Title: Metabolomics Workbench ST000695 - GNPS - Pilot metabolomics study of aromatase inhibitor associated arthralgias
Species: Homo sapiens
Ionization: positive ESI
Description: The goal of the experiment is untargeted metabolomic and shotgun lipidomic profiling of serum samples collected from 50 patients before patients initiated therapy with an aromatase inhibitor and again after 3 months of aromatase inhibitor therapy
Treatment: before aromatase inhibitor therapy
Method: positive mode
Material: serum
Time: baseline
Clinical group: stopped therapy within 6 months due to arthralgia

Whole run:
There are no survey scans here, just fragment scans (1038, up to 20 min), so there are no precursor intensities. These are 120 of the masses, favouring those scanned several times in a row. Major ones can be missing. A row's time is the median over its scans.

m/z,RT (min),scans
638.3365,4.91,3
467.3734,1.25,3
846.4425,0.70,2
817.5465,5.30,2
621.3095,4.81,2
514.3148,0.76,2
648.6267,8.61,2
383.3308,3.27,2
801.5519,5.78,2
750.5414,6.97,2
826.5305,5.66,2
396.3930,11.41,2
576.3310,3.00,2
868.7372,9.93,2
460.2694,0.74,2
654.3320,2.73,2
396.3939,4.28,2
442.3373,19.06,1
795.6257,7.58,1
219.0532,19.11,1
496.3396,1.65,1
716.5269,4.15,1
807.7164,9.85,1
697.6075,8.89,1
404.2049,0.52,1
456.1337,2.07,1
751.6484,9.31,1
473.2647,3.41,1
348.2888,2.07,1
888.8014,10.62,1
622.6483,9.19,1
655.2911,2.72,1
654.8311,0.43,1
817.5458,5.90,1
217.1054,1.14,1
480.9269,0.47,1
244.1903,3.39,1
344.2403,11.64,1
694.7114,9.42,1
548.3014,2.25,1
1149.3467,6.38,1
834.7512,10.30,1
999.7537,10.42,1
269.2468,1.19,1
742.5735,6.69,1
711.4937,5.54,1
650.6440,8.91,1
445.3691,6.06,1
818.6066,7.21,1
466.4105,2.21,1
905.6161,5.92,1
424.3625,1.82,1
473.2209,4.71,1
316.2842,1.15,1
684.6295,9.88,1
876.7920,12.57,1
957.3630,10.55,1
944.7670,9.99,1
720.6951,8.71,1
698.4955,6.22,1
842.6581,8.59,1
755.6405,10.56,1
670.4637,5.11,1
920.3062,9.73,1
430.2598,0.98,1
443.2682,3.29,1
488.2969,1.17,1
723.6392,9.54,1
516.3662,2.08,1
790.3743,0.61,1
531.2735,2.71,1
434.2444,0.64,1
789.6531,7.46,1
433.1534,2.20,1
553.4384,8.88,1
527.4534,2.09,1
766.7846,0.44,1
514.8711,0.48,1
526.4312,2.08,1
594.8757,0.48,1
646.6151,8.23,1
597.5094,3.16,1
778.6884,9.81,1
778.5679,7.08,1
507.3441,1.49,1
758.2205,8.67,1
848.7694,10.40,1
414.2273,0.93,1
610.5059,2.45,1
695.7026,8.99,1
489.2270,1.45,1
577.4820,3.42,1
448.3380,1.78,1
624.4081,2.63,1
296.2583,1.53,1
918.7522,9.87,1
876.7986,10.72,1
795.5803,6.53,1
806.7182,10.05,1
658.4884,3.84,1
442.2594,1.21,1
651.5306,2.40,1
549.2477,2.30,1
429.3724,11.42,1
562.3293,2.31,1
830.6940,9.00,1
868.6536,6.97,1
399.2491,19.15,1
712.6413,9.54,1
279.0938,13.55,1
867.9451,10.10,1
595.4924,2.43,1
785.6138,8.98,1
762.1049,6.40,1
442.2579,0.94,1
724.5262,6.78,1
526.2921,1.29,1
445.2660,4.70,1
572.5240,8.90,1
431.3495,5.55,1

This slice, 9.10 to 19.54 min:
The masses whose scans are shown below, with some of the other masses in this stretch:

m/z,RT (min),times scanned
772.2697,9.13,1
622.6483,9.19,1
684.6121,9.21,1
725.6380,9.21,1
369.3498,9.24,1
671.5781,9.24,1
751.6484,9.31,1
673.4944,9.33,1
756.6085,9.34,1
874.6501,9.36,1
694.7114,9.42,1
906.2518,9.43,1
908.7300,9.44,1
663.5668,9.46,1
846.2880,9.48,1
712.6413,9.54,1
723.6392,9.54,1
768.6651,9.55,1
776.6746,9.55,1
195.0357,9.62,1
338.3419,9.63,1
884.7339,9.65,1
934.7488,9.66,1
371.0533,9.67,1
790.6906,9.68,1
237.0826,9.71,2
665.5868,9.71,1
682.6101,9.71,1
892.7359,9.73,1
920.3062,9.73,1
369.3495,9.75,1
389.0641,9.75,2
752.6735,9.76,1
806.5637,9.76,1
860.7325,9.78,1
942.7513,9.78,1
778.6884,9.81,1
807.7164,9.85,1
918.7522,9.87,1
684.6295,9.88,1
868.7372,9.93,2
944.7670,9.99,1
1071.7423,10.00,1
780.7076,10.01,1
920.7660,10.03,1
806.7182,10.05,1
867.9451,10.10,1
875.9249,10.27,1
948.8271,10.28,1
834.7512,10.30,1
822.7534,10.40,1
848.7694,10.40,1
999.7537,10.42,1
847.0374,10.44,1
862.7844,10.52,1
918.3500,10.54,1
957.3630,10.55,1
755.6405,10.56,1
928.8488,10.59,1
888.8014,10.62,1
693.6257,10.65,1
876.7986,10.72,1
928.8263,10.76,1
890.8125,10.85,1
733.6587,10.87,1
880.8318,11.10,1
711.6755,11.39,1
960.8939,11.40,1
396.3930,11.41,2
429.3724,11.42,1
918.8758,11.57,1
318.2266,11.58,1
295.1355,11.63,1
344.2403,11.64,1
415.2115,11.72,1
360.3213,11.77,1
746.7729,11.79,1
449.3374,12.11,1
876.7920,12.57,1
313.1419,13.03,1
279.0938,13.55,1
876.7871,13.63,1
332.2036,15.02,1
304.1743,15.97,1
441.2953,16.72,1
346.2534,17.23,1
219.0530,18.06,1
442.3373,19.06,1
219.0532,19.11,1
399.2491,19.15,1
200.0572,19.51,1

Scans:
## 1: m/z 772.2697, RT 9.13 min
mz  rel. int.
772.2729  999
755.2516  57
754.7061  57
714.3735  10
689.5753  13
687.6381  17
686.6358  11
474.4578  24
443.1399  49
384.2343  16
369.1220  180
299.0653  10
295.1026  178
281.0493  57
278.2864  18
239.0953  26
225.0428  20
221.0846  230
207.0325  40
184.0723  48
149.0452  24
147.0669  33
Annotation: Reads as siloxane background ion.

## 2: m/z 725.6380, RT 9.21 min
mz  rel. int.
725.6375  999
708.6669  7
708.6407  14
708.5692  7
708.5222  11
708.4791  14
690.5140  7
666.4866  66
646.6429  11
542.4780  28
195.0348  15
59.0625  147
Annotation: Composition C43H85N2O6+; not identified further. This ion alone may not settle the call.

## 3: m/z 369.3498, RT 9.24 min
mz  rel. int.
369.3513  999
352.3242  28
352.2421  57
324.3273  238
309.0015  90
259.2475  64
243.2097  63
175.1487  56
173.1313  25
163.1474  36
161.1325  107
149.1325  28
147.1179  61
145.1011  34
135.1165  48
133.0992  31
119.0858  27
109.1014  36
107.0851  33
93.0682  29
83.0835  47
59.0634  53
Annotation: Composition C27H45+; not identified further. This scan alone may not settle the call.

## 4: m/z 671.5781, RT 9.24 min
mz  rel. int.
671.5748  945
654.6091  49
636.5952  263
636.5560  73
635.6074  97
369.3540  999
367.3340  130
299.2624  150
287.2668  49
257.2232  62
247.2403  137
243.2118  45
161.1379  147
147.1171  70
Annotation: Tentatively the lipid CE 20:5 (C47H74O2, [M+H]+).
Peak formulas, by exact mass: m/z 147.1171 C11H15+; m/z 243.2118 C18H27+; m/z 247.2403 C18H31+; m/z 367.3340 C27H43+; m/z 369.3540 C27H45+; m/z 671.5748 C47H75O2+ precursor

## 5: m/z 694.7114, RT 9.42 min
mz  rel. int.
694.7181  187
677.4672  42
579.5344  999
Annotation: Reads as inorganic or metal-containing ion. This scan alone may not settle the call.

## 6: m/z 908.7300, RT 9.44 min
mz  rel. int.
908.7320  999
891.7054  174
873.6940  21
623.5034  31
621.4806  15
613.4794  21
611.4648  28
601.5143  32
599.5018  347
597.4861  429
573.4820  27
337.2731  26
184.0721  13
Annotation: C57H98NO7+; most likely C57H94O7 as [M+NH4]+. No structure assigned. Likely class: Glycerolipids.
Peak formulas, by exact mass: m/z 337.2731 C21H37O3+; m/z 597.4861 C39H65O4+; m/z 599.5018 C39H67O4+; m/z 611.4648 C39H63O5+; m/z 613.4794 C39H65O5+; m/z 623.5034 C41H67O4+; m/z 873.6940 C57H93O6+ (loss of H2O + NH3); m/z 891.7054 C57H95O7+ (loss of NH3); m/z 908.7320 C57H98NO7+ precursor

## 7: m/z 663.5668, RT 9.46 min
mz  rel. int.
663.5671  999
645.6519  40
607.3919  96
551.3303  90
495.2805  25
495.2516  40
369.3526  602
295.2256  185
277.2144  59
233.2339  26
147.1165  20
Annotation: Best ion formula, uncertain: C45H75O3+. This ion alone may not settle the call.
Peak formulas, by exact mass: m/z 277.2144 C18H29O2+; m/z 295.2256 C18H31O3+; m/z 369.3526 C27H45+; m/z 663.5671 C45H75O3+ precursor

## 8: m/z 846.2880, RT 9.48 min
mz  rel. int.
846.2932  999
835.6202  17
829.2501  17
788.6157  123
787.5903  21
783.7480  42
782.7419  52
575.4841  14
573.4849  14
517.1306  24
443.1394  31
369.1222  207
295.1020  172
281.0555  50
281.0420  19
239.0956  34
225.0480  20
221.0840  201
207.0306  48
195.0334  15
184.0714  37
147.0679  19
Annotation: Reads as siloxane background ion.

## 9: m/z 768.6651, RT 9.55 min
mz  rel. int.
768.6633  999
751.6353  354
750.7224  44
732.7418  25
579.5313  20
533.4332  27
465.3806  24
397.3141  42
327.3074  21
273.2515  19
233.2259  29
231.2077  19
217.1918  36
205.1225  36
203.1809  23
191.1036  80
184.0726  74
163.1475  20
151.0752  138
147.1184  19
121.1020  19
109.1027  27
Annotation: Small ions: 121.1020 C9H13+.

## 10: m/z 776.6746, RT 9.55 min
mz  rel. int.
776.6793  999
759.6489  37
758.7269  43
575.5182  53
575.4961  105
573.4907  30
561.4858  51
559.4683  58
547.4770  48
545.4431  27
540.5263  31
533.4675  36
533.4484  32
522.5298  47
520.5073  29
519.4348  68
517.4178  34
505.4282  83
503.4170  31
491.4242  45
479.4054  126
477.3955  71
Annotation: Composition C48H90NO6+; not identified further.

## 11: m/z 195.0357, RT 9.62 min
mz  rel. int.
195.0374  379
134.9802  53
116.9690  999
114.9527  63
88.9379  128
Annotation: Reads as inorganic or metal-containing ion.

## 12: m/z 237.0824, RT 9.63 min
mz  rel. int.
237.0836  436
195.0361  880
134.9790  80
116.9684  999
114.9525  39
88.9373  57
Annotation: Reads as inorganic or metal-containing ion.

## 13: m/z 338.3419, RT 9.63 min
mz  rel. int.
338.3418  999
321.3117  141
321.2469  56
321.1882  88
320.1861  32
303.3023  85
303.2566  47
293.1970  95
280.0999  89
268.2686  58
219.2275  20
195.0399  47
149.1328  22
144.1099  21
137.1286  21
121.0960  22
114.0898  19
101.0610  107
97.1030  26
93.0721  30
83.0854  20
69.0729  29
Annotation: Best ion formula, uncertain: C22H44NO+.

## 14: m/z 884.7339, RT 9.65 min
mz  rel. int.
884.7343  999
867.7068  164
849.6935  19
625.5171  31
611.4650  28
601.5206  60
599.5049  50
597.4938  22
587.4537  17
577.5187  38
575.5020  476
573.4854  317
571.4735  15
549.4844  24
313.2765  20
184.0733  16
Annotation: Best ion formula, uncertain: C55H98NO7+.
Peak formulas, by exact mass: m/z 549.4844 C35H65O4+; m/z 573.4854 C37H65O4+; m/z 575.5020 C37H67O4+; m/z 577.5187 C37H69O4+; m/z 599.5049 C39H67O4+; m/z 601.5206 C39H69O4+; m/z 611.4650 C39H63O5+; m/z 625.5171 C41H69O4+; m/z 867.7068 C55H95O7+ (loss of NH3); m/z 884.7343 C55H98NO7+ precursor

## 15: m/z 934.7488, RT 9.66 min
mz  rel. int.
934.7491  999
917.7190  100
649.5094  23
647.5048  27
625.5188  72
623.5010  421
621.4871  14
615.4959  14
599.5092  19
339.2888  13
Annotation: C59H100NO7+; most likely C59H96O7 as [M+NH4]+. No structure assigned.
Peak formulas, by exact mass: m/z 623.5010 C41H67O4+; m/z 625.5188 C41H69O4+; m/z 647.5048 C43H67O4+; m/z 917.7190 C59H97O7+ (loss of NH3); m/z 934.7491 C59H100NO7+ precursor

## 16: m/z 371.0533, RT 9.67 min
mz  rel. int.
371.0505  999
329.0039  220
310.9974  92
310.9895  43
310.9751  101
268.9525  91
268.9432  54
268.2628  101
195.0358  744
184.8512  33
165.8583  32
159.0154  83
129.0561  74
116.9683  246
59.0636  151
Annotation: Reads as metal adduct ion. This scan alone may not settle the call.

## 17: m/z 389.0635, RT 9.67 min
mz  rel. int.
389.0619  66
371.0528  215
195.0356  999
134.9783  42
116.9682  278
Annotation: The ion at 195.0356 would be the monomer if this is a proton-bound dimer. Precursor loses H2O to 371.0528.

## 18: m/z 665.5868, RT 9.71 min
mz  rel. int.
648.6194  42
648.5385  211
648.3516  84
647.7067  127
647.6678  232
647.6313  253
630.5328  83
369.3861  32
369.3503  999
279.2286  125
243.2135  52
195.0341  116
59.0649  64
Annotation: Probably CE 18:2;O, C45H76O3, as [M+H]+.

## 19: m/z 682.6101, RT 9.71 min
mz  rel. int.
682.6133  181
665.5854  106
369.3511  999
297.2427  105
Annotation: Appears at about the same time as scan 18, and the two masses fit one molecule, C45H76O3, as [M+H]+ there and [M+NH4]+ here. [M+NH4]+ of CE 18:2;O, C45H76O3.
Peak formulas, by exact mass: m/z 297.2427 C18H33O3+; m/z 369.3511 C27H45+; m/z 665.5854 C45H77O3+ (loss of NH3); m/z 682.6133 C45H80NO3+ precursor

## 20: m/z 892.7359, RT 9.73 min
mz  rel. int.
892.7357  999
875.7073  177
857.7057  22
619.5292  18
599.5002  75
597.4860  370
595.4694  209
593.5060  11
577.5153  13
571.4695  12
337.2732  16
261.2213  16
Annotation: [M+NH4]+ of TG 54:8, C57H94O6 (rule-based lipid annotation).
Peak formulas, by exact mass: m/z 261.2213 C18H29O+; m/z 337.2732 C21H37O3+; m/z 595.4694 C39H63O4+; m/z 597.4860 C39H65O4+; m/z 599.5002 C39H67O4+; m/z 619.5292 C39H71O5+; m/z 857.7057 C57H93O5+ (loss of H2O + NH3); m/z 875.7073 C57H95O6+ (loss of NH3); m/z 892.7357 C57H98NO6+ precursor

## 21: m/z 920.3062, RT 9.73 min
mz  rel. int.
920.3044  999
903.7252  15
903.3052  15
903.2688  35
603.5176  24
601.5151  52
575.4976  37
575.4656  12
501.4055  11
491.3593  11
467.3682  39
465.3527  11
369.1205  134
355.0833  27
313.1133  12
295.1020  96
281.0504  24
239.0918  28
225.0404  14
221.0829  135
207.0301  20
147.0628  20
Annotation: Reads as siloxane background ion.

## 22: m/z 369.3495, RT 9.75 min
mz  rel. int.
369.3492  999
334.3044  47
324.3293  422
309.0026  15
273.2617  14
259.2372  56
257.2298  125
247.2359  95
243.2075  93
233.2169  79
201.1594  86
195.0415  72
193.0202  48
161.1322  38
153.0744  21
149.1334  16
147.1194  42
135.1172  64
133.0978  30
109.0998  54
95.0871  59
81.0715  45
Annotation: Best ion formula, uncertain: C27H45+. May be an in-source fragment.

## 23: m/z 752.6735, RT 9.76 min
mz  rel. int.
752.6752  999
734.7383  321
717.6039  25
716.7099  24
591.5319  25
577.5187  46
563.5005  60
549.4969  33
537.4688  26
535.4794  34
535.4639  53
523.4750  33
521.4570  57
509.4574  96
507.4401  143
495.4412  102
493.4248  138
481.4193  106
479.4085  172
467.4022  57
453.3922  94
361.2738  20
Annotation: Level 3: TG 43:1 | C46H86O6 | [M+NH4]+.
Peak formulas, by exact mass: m/z 361.2738 C23H37O3+; m/z 453.3922 C28H53O4+; m/z 479.4085 C30H55O4+; m/z 493.4248 C31H57O4+; m/z 495.4412 C31H59O4+; m/z 507.4401 C32H59O4+; m/z 509.4574 C32H61O4+; m/z 521.4570 C33H61O4+; m/z 523.4750 C33H63O4+; m/z 563.5005 C36H67O4+; m/z 577.5187 C37H69O4+; m/z 591.5319 C38H71O4+; m/z 752.6752 C46H90NO6+ precursor

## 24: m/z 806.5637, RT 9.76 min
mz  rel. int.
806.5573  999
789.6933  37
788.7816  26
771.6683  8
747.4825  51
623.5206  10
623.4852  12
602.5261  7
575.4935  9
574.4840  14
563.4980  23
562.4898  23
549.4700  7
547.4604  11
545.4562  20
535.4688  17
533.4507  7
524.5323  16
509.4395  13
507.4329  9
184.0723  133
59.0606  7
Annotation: Fragments are those of a phosphatidylcholine. Mass fits PC 38:6, C46H80NO8P, as [M+H]+.
Peak formulas, by exact mass: m/z 184.0723 C5H15NO4P+; m/z 535.4688 C34H63O4+; m/z 545.4562 C35H61O4+; m/z 574.4840 C36H64NO4+

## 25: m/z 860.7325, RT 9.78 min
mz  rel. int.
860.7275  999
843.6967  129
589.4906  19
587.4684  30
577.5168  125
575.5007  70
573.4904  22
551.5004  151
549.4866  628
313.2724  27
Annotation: C53H98NO7+; most likely C53H94O7 as [M+NH4]+. No structure assigned.
Peak formulas, by exact mass: m/z 313.2724 C19H37O3+; m/z 549.4866 C35H65O4+; m/z 551.5004 C35H67O4+; m/z 575.5007 C37H67O4+; m/z 577.5168 C37H69O4+; m/z 587.4684 C37H63O5+; m/z 860.7275 C53H98NO7+ precursor

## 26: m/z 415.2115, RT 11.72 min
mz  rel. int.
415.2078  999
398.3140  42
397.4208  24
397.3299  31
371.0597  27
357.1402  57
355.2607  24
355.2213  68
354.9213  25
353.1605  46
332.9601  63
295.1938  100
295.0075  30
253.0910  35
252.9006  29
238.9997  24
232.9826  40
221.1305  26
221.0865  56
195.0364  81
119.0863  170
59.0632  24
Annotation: Best ion formula, uncertain: C22H32NaO6+. This scan alone may not settle the call.

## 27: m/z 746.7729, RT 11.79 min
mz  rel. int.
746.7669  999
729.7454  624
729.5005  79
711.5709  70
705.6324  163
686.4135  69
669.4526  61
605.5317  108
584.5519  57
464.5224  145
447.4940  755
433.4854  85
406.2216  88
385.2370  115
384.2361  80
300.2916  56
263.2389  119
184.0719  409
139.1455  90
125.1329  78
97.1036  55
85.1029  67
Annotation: Precursor loses NH3 to 729.7454. Small ions: 125.1329 C9H17+.

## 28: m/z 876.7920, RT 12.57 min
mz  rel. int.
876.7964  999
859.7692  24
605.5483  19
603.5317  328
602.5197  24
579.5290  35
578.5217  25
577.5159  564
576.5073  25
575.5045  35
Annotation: Best ion formula, uncertain: C55H106NO6+. This scan alone may not settle the call.
Peak formulas, by exact mass: m/z 575.5045 C37H67O4+; m/z 577.5159 C37H69O4+; m/z 603.5317 C39H71O4+; m/z 859.7692 C55H103O6+ (loss of NH3); m/z 876.7964 C55H106NO6+ precursor

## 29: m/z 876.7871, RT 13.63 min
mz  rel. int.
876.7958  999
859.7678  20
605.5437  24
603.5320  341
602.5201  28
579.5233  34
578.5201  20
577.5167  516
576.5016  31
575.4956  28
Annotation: Best ion formula, uncertain: C55H104NO6+.

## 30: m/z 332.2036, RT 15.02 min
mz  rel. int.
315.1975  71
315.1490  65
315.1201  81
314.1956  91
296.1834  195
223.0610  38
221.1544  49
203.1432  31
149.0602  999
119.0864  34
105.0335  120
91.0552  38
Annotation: Precursor loses 2 H2O to 296.1834. Tentative formulas, best first: C16H30NO6+, score 0.69. Top candidate: [M+H]+ of C16H29NO6. Assuming C16H30NO6+: fragments: 314.1956 C16H28NO5+, 296.1834 C16H26NO4+, 221.1544 C14H21O2+, 149.0602 C9H9O2+, 105.0335 C7H5O+.

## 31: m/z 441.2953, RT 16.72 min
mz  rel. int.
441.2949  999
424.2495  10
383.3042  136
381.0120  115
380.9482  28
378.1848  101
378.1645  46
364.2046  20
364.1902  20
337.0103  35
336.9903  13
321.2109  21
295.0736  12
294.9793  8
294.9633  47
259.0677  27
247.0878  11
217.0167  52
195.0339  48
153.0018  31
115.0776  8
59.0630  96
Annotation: Best ion formula, uncertain: C26H42NaO4+. This ion alone may not settle the call.

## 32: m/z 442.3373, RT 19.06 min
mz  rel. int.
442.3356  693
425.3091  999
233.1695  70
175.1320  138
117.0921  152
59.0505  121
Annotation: Likely PPG (7), CC(O)COC(C)COC(C)COC(C)COC(C)COC(C)COC(C)CO or a close isomer (C21H44O8, [M+NH4]+). Likely class: Organooxygen compounds.
Candidates for C21H44O8 [M+NH4]+, with the chance of each: 0.21 PPG (7), CC(O)COC(C)COC(C)COC(C)COC(C)COC(C)COC(C)CO; 0.07 CC(O)COCC(C)OCC(C)OCC(C)OCC(C)OCC(C)OCC(C)O; 0.06 OCCCOCCCOCCCOCCCOCCCOCCCOCCCO; 0.66 other
Peak formulas, by exact mass: m/z 117.0921 C6H13O2+; m/z 175.1320 C9H19O3+; m/z 425.3091 C21H45O8+ (loss of NH3); m/z 442.3356 C21H48NO8+ precursor

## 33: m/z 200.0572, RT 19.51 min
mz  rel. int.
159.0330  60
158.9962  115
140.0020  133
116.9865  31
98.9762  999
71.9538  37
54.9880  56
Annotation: Reads as calcium adduct ion (CaC7H14NO3+).

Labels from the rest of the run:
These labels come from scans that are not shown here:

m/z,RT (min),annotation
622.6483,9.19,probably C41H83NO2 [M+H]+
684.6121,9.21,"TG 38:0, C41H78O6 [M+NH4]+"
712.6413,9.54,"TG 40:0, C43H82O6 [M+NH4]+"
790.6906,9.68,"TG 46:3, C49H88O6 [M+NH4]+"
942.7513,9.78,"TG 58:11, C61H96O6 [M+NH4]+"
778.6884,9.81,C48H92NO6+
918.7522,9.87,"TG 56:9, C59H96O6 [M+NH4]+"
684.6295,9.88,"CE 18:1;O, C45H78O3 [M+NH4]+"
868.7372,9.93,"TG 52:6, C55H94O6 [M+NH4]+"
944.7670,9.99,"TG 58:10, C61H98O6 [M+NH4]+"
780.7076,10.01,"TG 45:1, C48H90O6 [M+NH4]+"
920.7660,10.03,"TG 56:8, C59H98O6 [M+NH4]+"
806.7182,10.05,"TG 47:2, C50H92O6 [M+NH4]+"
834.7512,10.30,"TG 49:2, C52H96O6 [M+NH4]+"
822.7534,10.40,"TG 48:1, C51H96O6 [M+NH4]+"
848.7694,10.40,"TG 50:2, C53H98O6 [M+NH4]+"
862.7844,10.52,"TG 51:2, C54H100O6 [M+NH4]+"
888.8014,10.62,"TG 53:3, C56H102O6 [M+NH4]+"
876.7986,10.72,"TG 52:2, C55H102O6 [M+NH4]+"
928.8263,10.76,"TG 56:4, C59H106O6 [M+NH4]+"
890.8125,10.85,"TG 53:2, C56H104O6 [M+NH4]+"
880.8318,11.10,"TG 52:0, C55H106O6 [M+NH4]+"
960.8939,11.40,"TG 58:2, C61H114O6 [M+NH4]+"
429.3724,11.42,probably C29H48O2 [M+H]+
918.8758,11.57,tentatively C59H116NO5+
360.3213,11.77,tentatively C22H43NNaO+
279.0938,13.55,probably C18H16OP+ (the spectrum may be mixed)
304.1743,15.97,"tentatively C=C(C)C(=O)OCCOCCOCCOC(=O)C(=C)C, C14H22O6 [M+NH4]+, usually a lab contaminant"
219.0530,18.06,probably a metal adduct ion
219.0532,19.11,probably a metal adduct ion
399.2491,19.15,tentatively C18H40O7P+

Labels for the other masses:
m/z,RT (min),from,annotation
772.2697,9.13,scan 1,probably a siloxane background ion
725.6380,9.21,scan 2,probably C43H85N2O6+
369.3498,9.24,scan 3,probably C27H45+
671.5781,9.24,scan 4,"tentatively CE 20:5, C47H74O2 [M+H]+"
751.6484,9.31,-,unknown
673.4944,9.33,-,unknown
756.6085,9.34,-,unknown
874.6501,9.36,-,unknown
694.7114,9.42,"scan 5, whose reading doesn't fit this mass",unknown
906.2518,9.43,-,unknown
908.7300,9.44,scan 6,probably C57H94O7 [M+NH4]+
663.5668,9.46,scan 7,tentatively C45H75O3+
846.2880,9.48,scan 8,probably a siloxane background ion
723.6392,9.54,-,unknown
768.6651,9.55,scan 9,unknown
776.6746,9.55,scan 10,probably C48H90NO6+
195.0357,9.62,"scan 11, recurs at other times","probably an inorganic or metal-containing ion (perhaps background, or a peak's tail)"
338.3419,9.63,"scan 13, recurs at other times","tentatively C22H44NO+ (perhaps background, or a peak's tail)"
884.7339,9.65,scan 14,tentatively C55H98NO7+
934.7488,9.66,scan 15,probably C59H96O7 [M+NH4]+
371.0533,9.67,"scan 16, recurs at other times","probably a metal adduct ion (perhaps background, or a peak's tail)"
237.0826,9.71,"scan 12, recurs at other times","probably an inorganic or metal-containing ion (perhaps background, or a peak's tail)"
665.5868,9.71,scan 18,"likely CE 18:2;O, C45H76O3 [M+H]+"
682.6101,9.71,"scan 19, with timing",probably [M+NH4]+ of the molecule that gives 665.5868 (likely CE 18:2;O)
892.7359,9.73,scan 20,"TG 54:8, C57H94O6 [M+NH4]+"
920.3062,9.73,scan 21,probably a siloxane background ion
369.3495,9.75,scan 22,tentatively C27H45+
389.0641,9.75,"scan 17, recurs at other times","unknown (perhaps background, or a peak's tail)"
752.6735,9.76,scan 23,"TG 43:1, C46H86O6 [M+NH4]+"
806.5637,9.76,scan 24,"PC 38:6, C46H80NO8P [M+H]+"
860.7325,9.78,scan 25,probably C53H94O7 [M+NH4]+
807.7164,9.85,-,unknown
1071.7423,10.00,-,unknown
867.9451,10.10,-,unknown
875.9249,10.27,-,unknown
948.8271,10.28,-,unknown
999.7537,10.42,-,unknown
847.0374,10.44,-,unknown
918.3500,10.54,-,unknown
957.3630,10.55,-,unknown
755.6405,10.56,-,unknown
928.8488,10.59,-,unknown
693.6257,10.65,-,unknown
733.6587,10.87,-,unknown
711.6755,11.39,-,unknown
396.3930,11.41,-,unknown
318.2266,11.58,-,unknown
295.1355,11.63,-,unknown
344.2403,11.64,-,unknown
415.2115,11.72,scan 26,tentatively C22H32NaO6+
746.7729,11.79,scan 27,unknown
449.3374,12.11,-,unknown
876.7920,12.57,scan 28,tentatively C55H106NO6+
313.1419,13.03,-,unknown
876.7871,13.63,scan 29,perhaps an isotope peak of C55H104NO6+
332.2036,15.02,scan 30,unknown
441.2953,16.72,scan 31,tentatively C26H42NaO4+
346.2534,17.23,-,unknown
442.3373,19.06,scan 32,"likely PPG (7) or an isomer, C21H44O8 [M+NH4]+, usually a lab contaminant"
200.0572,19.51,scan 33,probably a calcium adduct ion

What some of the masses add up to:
- At 9.71 min, 2 masses probably come from one molecule, likely CE 18:2;O (C45H76O3): 665.5868 [M+H]+ and 682.6101 [M+NH4]+.